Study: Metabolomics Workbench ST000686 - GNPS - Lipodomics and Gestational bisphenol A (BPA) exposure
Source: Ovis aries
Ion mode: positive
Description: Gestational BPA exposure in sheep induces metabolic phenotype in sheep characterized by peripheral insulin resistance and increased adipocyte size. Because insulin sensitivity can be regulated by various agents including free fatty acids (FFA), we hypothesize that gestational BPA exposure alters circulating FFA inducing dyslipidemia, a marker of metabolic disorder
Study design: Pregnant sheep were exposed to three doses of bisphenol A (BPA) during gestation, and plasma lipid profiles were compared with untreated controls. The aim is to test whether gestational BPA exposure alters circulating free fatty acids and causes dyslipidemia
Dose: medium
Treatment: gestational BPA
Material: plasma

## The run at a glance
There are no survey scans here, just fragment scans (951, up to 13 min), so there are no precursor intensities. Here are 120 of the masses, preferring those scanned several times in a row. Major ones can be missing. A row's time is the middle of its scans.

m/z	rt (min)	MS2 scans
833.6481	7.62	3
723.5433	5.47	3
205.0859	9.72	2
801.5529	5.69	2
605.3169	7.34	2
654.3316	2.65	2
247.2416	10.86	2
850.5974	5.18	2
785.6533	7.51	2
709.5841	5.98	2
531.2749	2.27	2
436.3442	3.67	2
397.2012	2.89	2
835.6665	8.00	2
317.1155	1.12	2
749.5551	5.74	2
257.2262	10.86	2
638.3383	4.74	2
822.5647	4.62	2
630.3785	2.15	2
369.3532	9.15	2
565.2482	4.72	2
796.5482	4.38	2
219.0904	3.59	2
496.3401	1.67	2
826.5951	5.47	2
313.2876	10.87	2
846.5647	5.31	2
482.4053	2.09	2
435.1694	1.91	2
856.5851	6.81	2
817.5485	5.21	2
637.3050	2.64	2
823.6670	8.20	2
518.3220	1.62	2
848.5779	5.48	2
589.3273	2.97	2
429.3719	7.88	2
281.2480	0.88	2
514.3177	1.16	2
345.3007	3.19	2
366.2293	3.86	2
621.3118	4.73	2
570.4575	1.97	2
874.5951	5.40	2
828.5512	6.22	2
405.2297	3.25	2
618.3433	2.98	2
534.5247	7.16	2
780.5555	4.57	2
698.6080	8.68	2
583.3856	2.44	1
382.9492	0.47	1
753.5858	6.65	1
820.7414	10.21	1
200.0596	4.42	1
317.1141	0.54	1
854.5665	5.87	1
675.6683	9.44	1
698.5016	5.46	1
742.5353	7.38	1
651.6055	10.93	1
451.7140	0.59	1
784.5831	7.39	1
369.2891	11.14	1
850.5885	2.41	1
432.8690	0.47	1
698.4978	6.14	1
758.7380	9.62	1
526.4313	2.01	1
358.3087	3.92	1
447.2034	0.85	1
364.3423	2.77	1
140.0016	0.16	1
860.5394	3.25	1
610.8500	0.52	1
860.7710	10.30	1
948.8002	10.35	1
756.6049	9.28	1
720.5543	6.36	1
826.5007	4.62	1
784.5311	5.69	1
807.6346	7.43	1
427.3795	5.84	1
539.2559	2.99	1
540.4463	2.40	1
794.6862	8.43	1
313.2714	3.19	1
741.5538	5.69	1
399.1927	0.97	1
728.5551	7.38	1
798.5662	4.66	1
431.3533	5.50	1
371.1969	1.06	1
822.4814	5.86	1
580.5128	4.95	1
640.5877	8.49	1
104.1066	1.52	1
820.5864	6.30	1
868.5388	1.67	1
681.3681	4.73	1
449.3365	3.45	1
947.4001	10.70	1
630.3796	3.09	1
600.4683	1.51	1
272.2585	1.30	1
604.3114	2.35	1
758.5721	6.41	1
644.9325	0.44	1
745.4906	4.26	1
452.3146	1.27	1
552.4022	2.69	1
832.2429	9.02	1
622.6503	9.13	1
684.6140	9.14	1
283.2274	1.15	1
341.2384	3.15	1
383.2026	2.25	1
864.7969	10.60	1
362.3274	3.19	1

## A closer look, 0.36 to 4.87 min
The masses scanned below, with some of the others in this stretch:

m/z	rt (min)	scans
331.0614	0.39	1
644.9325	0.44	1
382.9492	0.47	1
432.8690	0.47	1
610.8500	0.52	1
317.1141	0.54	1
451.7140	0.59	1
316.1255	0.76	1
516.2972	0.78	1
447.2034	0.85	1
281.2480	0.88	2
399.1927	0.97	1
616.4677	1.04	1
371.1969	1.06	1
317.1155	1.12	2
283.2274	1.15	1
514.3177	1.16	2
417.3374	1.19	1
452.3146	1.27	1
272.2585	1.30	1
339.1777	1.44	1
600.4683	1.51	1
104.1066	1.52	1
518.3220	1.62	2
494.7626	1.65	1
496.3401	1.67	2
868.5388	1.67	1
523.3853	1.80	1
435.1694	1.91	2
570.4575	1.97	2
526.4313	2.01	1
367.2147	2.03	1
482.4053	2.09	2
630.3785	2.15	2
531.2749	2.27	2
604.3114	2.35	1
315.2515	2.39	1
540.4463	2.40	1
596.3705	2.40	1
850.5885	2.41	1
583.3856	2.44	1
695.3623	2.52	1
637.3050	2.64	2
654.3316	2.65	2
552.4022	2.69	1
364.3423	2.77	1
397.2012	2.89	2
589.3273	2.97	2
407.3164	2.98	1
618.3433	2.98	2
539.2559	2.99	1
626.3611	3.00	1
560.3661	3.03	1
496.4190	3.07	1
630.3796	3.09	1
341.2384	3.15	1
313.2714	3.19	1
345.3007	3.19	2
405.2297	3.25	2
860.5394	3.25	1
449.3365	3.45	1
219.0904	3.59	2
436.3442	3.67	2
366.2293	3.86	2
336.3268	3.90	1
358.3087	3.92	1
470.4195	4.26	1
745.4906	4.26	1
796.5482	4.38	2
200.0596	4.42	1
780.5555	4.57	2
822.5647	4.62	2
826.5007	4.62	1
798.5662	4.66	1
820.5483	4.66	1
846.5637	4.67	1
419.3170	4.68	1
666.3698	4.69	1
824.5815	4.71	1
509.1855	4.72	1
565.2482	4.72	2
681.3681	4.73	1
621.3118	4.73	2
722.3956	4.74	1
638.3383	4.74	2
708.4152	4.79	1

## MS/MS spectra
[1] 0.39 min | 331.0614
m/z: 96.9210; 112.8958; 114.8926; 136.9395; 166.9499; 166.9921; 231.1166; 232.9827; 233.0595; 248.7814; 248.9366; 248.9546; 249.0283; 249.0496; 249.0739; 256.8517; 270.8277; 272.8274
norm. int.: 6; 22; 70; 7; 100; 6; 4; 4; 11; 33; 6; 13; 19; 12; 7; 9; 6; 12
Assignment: Reads as inorganic or metal-containing ion.

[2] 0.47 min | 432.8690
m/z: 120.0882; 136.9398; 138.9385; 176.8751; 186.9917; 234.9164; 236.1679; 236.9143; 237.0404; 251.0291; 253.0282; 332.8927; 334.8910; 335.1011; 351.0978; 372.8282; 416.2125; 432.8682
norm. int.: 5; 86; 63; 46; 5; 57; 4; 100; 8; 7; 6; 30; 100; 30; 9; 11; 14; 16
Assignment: Reads as inorganic or metal-containing ion.

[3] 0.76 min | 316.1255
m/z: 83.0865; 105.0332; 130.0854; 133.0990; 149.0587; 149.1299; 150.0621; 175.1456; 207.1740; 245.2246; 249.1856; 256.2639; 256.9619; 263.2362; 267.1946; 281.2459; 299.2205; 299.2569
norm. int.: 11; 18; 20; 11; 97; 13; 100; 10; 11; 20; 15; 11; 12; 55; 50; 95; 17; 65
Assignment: Fragments with one fitting formula: 83.0865 C6H11+. Formula: undetermined. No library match.

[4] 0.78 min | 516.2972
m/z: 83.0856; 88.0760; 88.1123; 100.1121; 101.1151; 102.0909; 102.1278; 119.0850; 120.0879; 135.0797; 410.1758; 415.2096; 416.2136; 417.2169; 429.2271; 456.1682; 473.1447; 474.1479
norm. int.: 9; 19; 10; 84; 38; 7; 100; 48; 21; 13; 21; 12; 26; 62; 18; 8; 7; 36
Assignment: Fragments with one fitting formula: 119.0850 C9H11+, 102.1278 C6H16N+, 100.1121 C6H14N+, 88.1123 C5H14N+, 88.0760 C4H10NO+, 83.0856 C6H11+. Formula: undetermined. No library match.

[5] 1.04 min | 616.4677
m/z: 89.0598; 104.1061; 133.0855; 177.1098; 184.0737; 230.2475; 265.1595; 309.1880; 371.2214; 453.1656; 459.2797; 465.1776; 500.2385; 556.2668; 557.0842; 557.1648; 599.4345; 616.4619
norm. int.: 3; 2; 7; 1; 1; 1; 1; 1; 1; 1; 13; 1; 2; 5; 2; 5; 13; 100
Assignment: C30H66NO11+; most likely C30H62O11 as [M+NH4]+. No structure assigned. Likely class: Organooxygen compounds.
Candidates for C30H62O11 [M+NH4]+, with the chance of each: CCCCCCCCCCOCCOCCOCCOCCOCCOCCOCCOCCOCCOCCO 0.45; CCCCCCC(CCC)OCCOCCOCCOCCOCCOCCOCCOCCOCCOCCO 0.05; none of these 0.50
Peak assignments: 616.4619 C30H66NO11+ (precursor); 599.4345 C30H63O11+ (NH3 lost); 459.2797 C20H43O11+; 309.1880 C14H29O7+; 265.1595 C19H21O+; 230.2475 C14H32NO+; 133.0855 C6H13O3+; 89.0598 C4H9O2+

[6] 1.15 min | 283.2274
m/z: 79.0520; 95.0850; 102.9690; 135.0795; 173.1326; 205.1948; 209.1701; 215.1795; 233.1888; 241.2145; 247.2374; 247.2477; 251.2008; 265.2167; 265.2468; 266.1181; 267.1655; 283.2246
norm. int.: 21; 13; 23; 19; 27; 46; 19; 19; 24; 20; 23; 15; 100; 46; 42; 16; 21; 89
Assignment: Ion formula C17H31O3+; adduct and structure open.
Candidates for C17H30O3 [M+H]+, with the chance of each: 3-oxo-2-pentylcyclopentane-1-hexanoic acid methyl ester, CCCCCC1C(=O)CCC1CCCCCC(=O)OC 0.06; methyl 2-(8-cyclopentyloctyl)oxirane-2-carboxylate, COC(=O)C1(CCCCCCCCC2CCCC2)CO1 0.04; C=C(CC=CCCCCCCCC(=O)OC)C(C)(C)O 0.03; none of these 0.87
Peak assignments: 283.2246 C17H31O3+ (precursor); 265.2167 C17H29O2+ (H2O lost); 251.2008 C16H27O2+ (CH4O lost); 241.2145 C15H29O2+ (C2H2O lost); 233.1888 C16H25O+; 215.1795 C16H23+; 205.1948 C15H25+ (C2H6O3 lost); 135.0795 C9H11O+; 95.0850 C7H11+

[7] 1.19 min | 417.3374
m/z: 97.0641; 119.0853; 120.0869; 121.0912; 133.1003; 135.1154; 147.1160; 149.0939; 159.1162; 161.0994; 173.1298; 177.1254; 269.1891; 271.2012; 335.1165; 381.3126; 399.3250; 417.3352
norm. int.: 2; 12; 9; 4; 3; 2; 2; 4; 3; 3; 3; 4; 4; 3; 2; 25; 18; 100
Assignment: Ion formula C27H45O3+; adduct and structure open. Likely class: Steroids and steroid derivatives.
Candidates for C27H44O3 [M+H]+, with the chance of each: Calcitriol, C=C1C(=CC=C2CCCC3(C)C2CCC3C(C)CCCC(C)(C)O)CC(O)CC1O 0.27; Secalciferol, C=C1CCC(O)CC1=CC=C1CCCC2(C)C1CCC2C(C)CCC(O)C(C)(C)O 0.19; epoxy-7alpha-hydroxycholesterol, CC(CCC1OC1(C)C)C1CCC2C3C(O)C=C4CC(O)CCC4(C)C3CCC12C 0.16; 1alpha,25-Dihydroxy-previtamin D3, CC1=C(C=CC2=CCCC3(C)C2CCC3C(C)CCCC(C)(C)O)CC(O)CC1O 0.11; Tacalcitol, C=C1C(=CC=C2CCCC3(C)C2CCC3C(C)CCC(O)C(C)C)CC(O)CC1O 0.07; none of these 0.20
Peak assignments: 417.3352 C27H45O3+ (precursor); 399.3250 C27H43O2+ (H2O lost); 381.3126 C27H41O+ (2 H2O lost); 159.1162 C12H15+; 147.1160 C11H15+; 135.1154 C10H15+; 133.1003 C10H13+; 119.0853 C9H11+; 97.0641 C6H9O+

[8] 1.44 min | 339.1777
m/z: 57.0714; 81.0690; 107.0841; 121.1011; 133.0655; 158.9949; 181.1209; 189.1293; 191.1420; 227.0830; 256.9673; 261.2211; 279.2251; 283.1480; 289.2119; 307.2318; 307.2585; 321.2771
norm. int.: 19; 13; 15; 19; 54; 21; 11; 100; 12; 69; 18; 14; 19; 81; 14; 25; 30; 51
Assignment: Fragments with one fitting formula: 121.1011 C9H13+. Formula: undetermined. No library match.

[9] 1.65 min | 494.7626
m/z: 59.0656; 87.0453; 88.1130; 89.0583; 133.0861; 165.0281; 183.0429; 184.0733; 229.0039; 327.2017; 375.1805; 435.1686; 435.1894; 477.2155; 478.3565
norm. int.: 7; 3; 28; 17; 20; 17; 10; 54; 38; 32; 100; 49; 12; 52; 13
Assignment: Fragments with one fitting formula: 89.0583 C4H9O2+, 88.1130 C5H14N+. Formula: undetermined. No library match.

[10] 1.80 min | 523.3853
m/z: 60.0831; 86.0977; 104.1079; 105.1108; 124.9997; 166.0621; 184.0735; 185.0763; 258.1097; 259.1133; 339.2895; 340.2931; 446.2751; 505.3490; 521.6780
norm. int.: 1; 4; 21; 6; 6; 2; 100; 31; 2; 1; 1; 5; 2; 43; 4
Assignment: Tentatively the lipid LPC O-18:2 (C26H52NO6P, [M+NH4]+).
Peak assignments: 184.0735 C5H15NO4P+; 124.9997 C2H6O4P+; 104.1079 C5H14NO+

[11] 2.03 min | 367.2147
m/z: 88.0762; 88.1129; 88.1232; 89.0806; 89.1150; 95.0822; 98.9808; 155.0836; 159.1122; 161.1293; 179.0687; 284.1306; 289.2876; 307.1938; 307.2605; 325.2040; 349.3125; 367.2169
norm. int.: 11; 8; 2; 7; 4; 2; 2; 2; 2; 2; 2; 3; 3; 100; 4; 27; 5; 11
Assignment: Neutral losses: C2H2O to 325.2040, C2H4O2 to 307.1938. Fragments with one fitting formula: 88.1129 C5H14N+, 88.0762 C4H10NO+. Tentative formulas, best first: C21H27N4O2+, score 0.10. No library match.

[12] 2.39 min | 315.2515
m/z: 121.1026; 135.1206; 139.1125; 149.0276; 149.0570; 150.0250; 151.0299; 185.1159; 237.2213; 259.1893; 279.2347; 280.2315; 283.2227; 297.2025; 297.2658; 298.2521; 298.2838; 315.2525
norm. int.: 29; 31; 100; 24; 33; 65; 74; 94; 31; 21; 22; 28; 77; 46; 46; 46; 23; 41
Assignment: Neutral losses: CH4O to 283.2227, C4H8 to 259.1893. Fragments with one fitting formula: 139.1125 C9H15O+. Formula: undetermined. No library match.

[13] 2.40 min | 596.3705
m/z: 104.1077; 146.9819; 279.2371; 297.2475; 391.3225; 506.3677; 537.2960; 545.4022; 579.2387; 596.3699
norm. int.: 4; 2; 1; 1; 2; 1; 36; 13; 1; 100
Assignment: Likely the lipid LPC 22:3 (C30H56NO7P, [M+Na]+).
Peak assignments: 596.3699 C30H56NNaO7P+ (precursor); 537.2960 C27H47NaO7P+ (C3H9N lost); 146.9819 C2H5NaO4P+; 104.1077 C5H14NO+

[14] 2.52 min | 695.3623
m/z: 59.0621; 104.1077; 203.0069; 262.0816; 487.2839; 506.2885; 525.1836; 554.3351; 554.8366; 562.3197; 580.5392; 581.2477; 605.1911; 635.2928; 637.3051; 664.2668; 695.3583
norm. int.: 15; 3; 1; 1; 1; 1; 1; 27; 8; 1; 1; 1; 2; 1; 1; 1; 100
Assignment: Ion formula probably C35H57N2O8P2+. This ion alone may not settle the call.

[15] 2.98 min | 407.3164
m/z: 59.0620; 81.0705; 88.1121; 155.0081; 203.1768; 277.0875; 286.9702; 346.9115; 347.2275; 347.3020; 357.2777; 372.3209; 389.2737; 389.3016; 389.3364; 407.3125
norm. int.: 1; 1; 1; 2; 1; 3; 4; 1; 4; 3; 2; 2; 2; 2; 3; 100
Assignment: Fragments with one fitting formula: 88.1121 C5H14N+, 81.0705 C6H9+. Formula: undetermined. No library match.

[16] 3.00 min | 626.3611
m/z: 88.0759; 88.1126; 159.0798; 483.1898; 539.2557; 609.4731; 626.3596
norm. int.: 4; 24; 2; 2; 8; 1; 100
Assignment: Fragments with one fitting formula: 88.1126 C5H14N+, 88.0759 C4H10NO+. Tentative formulas, best first: C36H53NO6P+, score 0.09. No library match.

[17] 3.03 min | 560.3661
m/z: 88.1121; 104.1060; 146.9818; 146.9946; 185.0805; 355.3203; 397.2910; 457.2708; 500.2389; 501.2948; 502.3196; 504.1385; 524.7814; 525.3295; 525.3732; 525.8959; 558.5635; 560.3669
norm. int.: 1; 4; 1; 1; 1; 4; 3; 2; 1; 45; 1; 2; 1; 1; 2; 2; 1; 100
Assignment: C27H56NNaO7P+; most likely C27H56NO7P as [M+Na]+. No structure assigned. Likely class: Glycerophospholipids.
Peak assignments: 560.3669 C27H56NNaO7P+ (precursor); 501.2948 C24H47NaO7P+ (C3H9N lost); 355.3203 C22H43O3+; 104.1060 C5H14NO+

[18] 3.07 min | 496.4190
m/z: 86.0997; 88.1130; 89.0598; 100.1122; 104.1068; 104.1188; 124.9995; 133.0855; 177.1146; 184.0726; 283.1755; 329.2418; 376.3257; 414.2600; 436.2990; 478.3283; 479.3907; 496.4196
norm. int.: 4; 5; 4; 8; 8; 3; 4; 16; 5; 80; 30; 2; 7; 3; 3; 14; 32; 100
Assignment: Neutral losses: NH3 to 479.3907. Fragments with one fitting formula: 104.1068 C5H14NO+, 100.1122 C6H14N+, 89.0598 C4H9O2+, 88.1130 C5H14N+. Formula: undetermined. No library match.

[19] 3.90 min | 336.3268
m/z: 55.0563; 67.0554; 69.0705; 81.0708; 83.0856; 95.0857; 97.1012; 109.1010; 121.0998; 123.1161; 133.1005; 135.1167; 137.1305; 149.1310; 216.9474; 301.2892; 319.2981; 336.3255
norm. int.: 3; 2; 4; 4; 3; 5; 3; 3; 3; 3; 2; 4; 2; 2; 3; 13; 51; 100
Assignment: Ion formula C22H42NO+; adduct and structure open.
Peak assignments: 336.3255 C22H42NO+ (precursor); 319.2981 C22H39O+ (NH3 lost); 301.2892 C22H37+ (H2O + NH3 lost); 149.1310 C11H17+; 135.1167 C10H15+; 123.1161 C9H15+; 121.0998 C9H13+; 109.1010 C8H13+; 97.1012 C7H13+; 95.0857 C7H11+; 83.0856 C6H11+; 81.0708 C6H9+; 69.0705 C5H9+

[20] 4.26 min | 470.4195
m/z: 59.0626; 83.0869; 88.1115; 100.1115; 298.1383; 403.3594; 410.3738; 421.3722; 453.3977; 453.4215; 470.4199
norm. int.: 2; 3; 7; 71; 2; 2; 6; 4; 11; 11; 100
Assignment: Ion formula C28H56NO4+; adduct and structure open. Likely class: Carboxylic acids and derivatives.
Candidates for C28H55NO4 [M+H]+, with the chance of each: CCCCCCCCCCCCCCCCCCOC(=O)C(CC(C)C)N(C)C(=O)OCC 0.06; CCCCCCCCCCCCCCCCCOC(=O)C(CC(C)C)N(C)C(=O)OCCC 0.06; CCCCCCCCCCCCCCCOC(=O)C(CC(C)C)N(C)C(=O)OCC(C)(C)C 0.05; CCCCCCCCCCCCCCCCOC(=O)C(CC(C)C)N(C)C(=O)OCC(C)C 0.05; CCCCCCCCCCCCCCCCOC(=O)C(CC(C)C)N(C)C(=O)OCCCC 0.04; none of these 0.74
Peak assignments: 470.4199 C28H56NO4+ (precursor); 100.1115 C6H14N+; 88.1115 C5H14N+

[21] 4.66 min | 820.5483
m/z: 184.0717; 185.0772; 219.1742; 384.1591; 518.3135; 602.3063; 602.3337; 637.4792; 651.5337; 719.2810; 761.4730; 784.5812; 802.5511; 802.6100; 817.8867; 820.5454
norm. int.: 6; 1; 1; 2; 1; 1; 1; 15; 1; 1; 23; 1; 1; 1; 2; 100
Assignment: C44H80NNaO9P+; most likely C44H80NO9P as [M+Na]+. No structure assigned. Likely class: Glycerophospholipids.
Peak assignments: 820.5454 C44H80NNaO9P+ (precursor); 761.4730 C41H71NaO9P+ (C3H9N lost)

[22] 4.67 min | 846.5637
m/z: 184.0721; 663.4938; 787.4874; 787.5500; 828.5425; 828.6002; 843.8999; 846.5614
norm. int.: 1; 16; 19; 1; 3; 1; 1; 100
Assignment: Lipid PC 38:5;O (C46H82NO9P, [M+Na]+); chains and positions are not fixed.
Peak assignments: 846.5614 C46H82NNaO9P+ (precursor); 787.4874 C43H73NaO9P+ (C3H9N lost)

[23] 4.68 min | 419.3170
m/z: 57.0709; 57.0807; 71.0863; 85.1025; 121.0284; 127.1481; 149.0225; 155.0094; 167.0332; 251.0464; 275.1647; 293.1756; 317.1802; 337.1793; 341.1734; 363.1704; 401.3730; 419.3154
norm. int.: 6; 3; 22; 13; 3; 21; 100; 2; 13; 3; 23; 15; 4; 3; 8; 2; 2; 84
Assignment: [M+H]+ of C26H42O4; probably Diisononyl phthalate, CC(C)CCCCCCOC(=O)c1ccccc1C(=O)OCCCCCCC(C)C or a near isomer. Likely class: Benzene and substituted derivatives.
Peak assignments: 419.3154 C26H43O4+ (precursor); 293.1756 C17H25O4+; 275.1647 C17H23O3+; 167.0332 C8H7O4+; 149.0225 C8H5O3+; 127.1481 C9H19+; 71.0863 C5H11+; 57.0709 C4H9+

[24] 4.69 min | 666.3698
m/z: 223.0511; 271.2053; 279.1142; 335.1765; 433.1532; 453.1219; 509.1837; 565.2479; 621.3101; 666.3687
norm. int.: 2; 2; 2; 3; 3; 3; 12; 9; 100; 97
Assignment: Neutral losses: C2H7N to 621.3101. Tentative formulas, best first: C31H56NO14+, score 0.35. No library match.

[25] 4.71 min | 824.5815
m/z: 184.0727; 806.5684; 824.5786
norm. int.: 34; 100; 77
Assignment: Elutes with scan 22, and the two masses fit one molecule, C46H82NO9P, as [M+Na]+ there and [M+H]+ here. Tentatively the lipid PC O-38:6;O2 (C46H82NO9P, [M+H]+).
Peak assignments: 824.5786 C46H83NO9P+ (precursor); 806.5684 C46H81NO8P+ (H2O lost); 184.0727 C5H15NO4P+

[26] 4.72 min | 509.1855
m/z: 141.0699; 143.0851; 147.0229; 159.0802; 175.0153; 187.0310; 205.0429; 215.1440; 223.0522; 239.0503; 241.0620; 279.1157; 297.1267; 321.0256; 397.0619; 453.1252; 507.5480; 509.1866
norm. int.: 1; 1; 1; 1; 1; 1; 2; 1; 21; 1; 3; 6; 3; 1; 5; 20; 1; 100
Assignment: Reads as metal adduct ion.

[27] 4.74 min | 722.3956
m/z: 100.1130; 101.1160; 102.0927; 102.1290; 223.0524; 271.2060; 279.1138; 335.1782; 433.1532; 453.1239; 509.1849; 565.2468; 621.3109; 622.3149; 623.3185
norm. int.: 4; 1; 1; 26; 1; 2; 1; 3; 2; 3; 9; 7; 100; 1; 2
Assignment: Tentative formulas, best first: C34H60NO15+, score 0.15. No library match.

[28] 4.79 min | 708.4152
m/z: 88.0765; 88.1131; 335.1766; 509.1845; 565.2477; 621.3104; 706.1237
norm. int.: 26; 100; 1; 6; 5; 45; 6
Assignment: Fragments with one fitting formula: 88.1131 C5H14N+, 88.0765 C4H10NO+. Formula: undetermined. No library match.

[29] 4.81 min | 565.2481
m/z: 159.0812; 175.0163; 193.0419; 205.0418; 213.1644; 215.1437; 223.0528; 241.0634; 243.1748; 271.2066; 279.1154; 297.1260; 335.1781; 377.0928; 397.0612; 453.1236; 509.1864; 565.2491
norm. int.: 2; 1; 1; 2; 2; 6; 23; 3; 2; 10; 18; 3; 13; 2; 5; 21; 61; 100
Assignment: Ion formula probably C29H43O7P2+.
Peak assignments: 565.2491 C29H43O7P2+ (precursor); 509.1864 C25H35O7P2+ (C4H8 lost); 453.1236 C21H27O7P2+; 397.0612 C17H19O7P2+; 271.2066 C19H27O+; 215.1437 C15H19O+

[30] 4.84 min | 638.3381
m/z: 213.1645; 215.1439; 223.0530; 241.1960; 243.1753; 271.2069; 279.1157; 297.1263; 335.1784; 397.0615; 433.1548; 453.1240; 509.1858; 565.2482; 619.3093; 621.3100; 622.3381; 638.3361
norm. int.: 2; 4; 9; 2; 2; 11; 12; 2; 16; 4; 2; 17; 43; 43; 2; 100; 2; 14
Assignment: Ion formula probably C33H54NO7P2+.
Candidates for C33H50O7P2 [M+NH4]+, with the chance of each: CC(C)(C)c1ccc(OP2OCC3(CO2)COP(=O)(Oc2ccc(C(C)(C)C)cc2C(C)(C)C)OC3)c(C(C)(C)C)c1 0.39; none of these 0.61
Peak assignments: 638.3361 C33H54NO7P2+ (precursor); 621.3100 C33H51O7P2+ (NH3 lost); 565.2482 C29H43O7P2+ (C4H11N lost); 509.1858 C25H35O7P2+; 453.1240 C21H27O7P2+; 271.2069 C19H27O+; 215.1439 C15H19O+

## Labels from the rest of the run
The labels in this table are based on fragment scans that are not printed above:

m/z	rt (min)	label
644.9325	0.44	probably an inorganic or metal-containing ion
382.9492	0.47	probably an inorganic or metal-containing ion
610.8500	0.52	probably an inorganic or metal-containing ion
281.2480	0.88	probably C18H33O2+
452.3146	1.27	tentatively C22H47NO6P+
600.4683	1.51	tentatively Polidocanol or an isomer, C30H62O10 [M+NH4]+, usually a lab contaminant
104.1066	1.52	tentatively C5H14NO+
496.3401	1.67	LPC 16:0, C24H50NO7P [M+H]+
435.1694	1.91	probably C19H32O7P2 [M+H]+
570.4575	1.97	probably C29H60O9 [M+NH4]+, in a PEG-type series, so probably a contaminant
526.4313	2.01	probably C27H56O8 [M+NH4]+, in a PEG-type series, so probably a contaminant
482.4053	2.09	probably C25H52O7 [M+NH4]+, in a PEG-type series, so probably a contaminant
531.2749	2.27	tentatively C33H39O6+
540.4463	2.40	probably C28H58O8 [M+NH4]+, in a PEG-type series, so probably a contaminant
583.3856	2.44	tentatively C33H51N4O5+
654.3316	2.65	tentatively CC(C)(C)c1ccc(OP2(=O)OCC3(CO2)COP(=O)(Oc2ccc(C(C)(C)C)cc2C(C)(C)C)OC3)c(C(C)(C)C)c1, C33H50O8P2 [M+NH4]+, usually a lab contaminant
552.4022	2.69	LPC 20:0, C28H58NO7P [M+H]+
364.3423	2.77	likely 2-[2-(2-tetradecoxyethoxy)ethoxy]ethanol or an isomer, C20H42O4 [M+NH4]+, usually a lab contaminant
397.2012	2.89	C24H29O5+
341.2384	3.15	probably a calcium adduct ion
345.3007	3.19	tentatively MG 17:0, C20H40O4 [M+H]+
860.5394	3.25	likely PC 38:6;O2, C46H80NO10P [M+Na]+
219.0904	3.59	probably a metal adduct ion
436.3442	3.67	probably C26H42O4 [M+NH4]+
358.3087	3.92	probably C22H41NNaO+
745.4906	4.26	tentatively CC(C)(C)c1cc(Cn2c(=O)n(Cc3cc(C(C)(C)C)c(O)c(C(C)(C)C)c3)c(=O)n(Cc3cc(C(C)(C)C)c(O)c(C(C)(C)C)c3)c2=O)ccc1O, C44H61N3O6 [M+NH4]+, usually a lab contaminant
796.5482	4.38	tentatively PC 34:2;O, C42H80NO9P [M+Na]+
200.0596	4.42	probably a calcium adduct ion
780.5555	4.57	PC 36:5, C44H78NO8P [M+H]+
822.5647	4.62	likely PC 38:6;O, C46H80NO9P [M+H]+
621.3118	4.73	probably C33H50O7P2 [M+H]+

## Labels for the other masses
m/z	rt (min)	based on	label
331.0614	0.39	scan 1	probably an inorganic or metal-containing ion
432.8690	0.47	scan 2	probably an inorganic or metal-containing ion
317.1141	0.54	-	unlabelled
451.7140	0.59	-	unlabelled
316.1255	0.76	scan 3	unlabelled
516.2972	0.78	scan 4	unlabelled
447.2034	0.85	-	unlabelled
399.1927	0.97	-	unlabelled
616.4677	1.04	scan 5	probably C30H62O11 [M+NH4]+
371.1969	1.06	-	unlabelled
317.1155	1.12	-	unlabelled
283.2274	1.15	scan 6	C17H31O3+
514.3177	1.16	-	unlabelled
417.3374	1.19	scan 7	C27H45O3+
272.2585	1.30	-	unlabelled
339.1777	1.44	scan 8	unlabelled
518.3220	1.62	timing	probably [M+Na]+ of the molecule that gives 496.3401 (LPC 16:0)
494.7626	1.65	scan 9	unlabelled
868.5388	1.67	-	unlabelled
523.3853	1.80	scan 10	tentatively LPC O-18:2, C26H52NO6P [M+NH4]+
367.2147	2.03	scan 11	unlabelled
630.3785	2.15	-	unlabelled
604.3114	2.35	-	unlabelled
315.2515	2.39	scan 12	unlabelled
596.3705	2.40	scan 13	likely LPC 22:3, C30H56NO7P [M+Na]+
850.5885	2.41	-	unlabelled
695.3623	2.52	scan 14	tentatively C35H57N2O8P2+
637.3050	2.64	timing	probably [M+H]+ of the molecule that gives 654.3316 (C33H50O8P2), usually a lab contaminant
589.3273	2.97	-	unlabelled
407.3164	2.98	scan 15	unlabelled
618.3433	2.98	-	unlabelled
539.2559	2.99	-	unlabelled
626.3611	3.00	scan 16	unlabelled
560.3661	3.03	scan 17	probably C27H56NO7P [M+Na]+
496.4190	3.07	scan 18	unlabelled
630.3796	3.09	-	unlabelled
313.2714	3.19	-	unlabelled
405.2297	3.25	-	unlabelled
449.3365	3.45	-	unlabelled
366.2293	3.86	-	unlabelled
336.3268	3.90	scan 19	C22H42NO+
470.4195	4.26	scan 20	C28H56NO4+
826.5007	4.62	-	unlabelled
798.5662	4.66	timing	probably [M+H]+ of the molecule that gives 820.5483 (C44H80NO9P)
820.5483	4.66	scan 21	probably C44H80NO9P [M+Na]+
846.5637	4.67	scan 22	PC 38:5;O, C46H82NO9P [M+Na]+
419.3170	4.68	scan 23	likely Diisononyl phthalate or an isomer, C26H42O4 [M+H]+, usually a lab contaminant
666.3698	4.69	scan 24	unlabelled
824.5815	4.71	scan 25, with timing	probably [M+H]+ of the molecule that gives 846.5637 (PC 38:5;O)
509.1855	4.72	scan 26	probably a metal adduct ion
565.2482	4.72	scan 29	tentatively C29H43O7P2+
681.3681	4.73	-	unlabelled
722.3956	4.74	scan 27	unlabelled
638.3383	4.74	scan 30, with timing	probably [M+NH4]+ of the molecule that gives 621.3118 (C33H50O7P2)
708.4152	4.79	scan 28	unlabelled

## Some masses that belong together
- At 1.67 min, 2 masses probably come from one molecule, LPC 16:0 (C24H50NO7P): 496.3401 [M+H]+ and 518.3220 [M+Na]+.
- At 2.65 min, 2 masses probably come from one molecule, tentatively CC(C)(C)c1ccc(OP2(=O)OCC3(CO2)COP(=O)(Oc2ccc(C(C)(C)C)cc2C(C)(C)C)OC3)c(C(C)(C)C)c1 (C33H50O8P2), usually a lab contaminant: 654.3316 [M+NH4]+ and 637.3050 [M+H]+.
- At 4.66 min, 2 masses probably come from one molecule, C44H80NO9P: 820.5483 [M+Na]+ and 798.5662 [M+H]+.
- At 4.67 min, 2 masses probably come from one molecule, PC 38:5;O (C46H82NO9P): 846.5637 [M+Na]+ and 824.5815 [M+H]+.
- At 4.73 min, 2 masses probably come from one molecule, C33H50O7P2: 621.3118 [M+H]+ and 638.3383 [M+NH4]+.